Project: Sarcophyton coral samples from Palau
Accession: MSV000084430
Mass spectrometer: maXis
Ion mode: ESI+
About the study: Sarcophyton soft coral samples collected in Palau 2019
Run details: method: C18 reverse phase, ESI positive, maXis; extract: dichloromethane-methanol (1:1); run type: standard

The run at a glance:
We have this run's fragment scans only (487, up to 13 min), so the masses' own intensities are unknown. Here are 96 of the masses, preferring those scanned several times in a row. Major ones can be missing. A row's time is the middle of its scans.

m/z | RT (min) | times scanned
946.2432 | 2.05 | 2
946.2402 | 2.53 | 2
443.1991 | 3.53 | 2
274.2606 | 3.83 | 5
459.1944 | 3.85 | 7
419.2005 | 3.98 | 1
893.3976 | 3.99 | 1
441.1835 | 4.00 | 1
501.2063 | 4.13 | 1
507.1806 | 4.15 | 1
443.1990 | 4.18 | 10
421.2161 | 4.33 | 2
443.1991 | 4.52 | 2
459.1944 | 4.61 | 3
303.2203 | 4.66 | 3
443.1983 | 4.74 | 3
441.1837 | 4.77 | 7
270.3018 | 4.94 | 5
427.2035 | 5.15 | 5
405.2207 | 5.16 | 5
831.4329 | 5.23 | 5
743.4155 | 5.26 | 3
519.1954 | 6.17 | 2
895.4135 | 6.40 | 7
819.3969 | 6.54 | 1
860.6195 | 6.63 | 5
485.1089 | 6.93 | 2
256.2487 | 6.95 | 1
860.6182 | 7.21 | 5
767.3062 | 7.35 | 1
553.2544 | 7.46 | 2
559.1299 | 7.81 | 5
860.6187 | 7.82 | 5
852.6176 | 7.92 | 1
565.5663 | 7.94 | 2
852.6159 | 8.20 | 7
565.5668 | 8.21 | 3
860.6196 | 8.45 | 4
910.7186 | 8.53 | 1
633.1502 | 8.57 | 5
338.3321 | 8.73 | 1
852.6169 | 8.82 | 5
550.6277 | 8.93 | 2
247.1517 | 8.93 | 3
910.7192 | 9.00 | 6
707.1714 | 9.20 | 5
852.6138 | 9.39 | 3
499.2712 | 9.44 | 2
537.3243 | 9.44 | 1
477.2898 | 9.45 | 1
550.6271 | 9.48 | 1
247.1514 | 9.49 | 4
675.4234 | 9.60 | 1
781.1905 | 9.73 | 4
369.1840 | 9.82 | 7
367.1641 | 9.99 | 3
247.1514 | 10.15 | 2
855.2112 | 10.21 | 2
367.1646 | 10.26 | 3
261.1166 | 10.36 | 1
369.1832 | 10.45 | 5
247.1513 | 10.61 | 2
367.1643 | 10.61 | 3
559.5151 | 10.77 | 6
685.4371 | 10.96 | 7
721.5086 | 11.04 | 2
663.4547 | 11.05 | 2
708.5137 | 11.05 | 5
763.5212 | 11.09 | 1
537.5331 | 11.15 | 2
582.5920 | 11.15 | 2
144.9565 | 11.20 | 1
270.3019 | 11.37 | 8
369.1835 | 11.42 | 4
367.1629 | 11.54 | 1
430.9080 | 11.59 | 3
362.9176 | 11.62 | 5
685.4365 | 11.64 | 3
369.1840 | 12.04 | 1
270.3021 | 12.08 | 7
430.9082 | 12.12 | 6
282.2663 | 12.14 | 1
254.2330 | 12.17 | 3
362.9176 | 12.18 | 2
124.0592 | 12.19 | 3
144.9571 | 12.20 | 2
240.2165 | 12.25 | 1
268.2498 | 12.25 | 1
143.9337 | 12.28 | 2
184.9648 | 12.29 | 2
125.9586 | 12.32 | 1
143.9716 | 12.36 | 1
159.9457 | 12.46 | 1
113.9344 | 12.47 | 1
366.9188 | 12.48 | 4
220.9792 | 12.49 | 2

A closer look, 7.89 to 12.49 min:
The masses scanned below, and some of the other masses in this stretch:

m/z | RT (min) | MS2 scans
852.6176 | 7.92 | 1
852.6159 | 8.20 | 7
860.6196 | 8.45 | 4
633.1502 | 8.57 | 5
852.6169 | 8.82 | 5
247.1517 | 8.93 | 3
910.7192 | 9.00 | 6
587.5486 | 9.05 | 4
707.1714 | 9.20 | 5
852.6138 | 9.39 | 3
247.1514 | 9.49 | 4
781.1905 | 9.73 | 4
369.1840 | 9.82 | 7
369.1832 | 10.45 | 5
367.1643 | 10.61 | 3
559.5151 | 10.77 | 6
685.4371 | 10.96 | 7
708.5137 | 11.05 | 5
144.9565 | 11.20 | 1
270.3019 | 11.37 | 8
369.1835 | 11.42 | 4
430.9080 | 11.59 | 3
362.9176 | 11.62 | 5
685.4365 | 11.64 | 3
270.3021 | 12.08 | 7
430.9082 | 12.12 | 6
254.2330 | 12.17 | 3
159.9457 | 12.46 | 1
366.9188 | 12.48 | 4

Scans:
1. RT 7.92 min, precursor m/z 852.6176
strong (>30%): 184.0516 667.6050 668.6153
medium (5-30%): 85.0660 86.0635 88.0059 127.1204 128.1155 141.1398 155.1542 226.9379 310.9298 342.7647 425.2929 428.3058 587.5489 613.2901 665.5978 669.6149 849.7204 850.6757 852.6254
Ion formula probably C48H87NO9P+. Confidence 0.52.
Assigned peaks:
665.5978 C42H82O3P+ (loss of C6H5NO6)
667.6050 C45H79O3+ (loss of C3H8NO6P)

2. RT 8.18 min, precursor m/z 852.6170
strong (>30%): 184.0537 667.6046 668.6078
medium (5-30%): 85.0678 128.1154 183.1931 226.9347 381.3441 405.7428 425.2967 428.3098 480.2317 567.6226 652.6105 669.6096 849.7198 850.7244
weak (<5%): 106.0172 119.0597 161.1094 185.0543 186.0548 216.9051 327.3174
Ion formula probably C48H87NO9P+.

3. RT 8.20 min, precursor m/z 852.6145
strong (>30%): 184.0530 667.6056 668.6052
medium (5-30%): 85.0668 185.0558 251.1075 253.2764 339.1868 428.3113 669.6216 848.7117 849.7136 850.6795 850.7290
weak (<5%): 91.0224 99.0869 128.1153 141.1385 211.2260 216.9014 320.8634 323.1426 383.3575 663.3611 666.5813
Ion formula probably C48H87NO9P+.

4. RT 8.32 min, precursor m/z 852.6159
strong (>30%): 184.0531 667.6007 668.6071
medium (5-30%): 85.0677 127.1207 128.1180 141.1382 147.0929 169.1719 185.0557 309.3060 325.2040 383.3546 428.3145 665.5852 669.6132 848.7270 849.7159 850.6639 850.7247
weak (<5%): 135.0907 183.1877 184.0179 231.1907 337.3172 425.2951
Ion formula probably C48H87NO9P+. Confidence 0.52.
Assigned peaks:
667.6007 C45H79O3+ (loss of C3H8NO6P)

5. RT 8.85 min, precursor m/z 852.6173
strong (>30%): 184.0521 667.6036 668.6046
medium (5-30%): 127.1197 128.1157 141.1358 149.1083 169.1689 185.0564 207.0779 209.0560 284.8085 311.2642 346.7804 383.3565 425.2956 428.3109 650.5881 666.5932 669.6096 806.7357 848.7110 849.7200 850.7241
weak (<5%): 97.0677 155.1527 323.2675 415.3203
Ion formula probably C48H87NO9P+. Confidence 0.52.
Assigned peaks:
207.0779 C8H16O4P+
415.3203 C27H43O3+
650.5881 C44H76NO2+
666.5932 C41H81NO3P+ (loss of C7H6O6)
667.6036 C45H79O3+ (loss of C3H8NO6P)

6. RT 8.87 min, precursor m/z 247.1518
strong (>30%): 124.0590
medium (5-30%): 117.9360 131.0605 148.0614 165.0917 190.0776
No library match. Formula: undetermined.

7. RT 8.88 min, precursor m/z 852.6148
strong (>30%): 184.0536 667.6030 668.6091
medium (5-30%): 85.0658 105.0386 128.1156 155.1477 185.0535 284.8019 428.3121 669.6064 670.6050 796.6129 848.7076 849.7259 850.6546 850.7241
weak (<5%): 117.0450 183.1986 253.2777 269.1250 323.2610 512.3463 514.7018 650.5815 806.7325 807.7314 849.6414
Ion formula probably C48H87NO9P+. Confidence 0.52.
Assigned peaks:
85.0658 C5H9O+
428.3121 C20H47NO6P+
667.6030 C45H79O3+ (loss of C3H8NO6P)
668.6091 C41H83NO3P+ (loss of C7H4O6)

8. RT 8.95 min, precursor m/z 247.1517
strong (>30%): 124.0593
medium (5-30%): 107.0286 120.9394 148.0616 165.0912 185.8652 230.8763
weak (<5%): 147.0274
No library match. Formula: undetermined.

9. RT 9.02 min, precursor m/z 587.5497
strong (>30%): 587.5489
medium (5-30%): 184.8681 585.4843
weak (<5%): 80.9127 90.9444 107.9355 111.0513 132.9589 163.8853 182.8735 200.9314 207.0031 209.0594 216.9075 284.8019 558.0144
Likely inorganic or metal-containing ion. Confidence 0.65.

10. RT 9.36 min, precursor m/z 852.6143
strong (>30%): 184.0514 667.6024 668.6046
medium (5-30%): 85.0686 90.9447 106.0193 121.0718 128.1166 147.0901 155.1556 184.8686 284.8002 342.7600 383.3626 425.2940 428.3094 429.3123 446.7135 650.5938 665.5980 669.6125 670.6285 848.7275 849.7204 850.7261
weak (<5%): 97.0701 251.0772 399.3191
Likely the lipid PS O-42:5 (C48H86NO9P, [M+H]+). A better scan would help confirm this. Confidence 0.71.
Assigned peaks:
429.3123 C24H46O4P+
665.5980 C42H82O3P+ (loss of C6H5NO6)
667.6024 C45H79O3+ (loss of C3H8NO6P)

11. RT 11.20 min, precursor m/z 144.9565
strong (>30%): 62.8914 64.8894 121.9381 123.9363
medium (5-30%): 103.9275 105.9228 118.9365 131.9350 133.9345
Likely inorganic or metal-containing ion. Confidence 0.80.

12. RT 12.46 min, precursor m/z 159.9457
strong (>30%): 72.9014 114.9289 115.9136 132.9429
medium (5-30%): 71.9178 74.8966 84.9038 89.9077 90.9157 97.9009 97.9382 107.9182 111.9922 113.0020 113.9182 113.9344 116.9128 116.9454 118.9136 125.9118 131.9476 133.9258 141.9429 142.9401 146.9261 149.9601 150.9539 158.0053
Likely inorganic or metal-containing ion. Confidence 0.80.

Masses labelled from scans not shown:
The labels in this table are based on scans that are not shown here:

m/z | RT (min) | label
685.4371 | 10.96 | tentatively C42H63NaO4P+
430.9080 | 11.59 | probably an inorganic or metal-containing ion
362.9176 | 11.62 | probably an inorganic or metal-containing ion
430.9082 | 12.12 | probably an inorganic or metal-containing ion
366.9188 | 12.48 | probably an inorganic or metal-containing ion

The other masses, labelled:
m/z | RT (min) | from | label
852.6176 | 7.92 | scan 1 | tentatively C48H87NO9P+
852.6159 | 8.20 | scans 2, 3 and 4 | tentatively C48H87NO9P+
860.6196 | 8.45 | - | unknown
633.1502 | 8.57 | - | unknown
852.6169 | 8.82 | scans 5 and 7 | tentatively C48H87NO9P+
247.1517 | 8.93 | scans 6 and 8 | unknown
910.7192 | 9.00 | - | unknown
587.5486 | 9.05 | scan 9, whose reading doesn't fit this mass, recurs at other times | unknown (perhaps background, or a peak's tail)
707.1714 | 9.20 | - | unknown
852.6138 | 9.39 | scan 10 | likely PS O-42:5, C48H86NO9P [M+H]+
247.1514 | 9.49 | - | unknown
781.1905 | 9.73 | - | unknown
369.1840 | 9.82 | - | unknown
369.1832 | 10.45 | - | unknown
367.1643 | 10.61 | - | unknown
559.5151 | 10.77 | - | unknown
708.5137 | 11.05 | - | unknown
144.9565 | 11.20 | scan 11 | probably an inorganic or metal-containing ion
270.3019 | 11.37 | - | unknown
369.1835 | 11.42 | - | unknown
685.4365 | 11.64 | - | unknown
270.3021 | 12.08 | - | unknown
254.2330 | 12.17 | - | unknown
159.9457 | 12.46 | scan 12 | probably an inorganic or metal-containing ion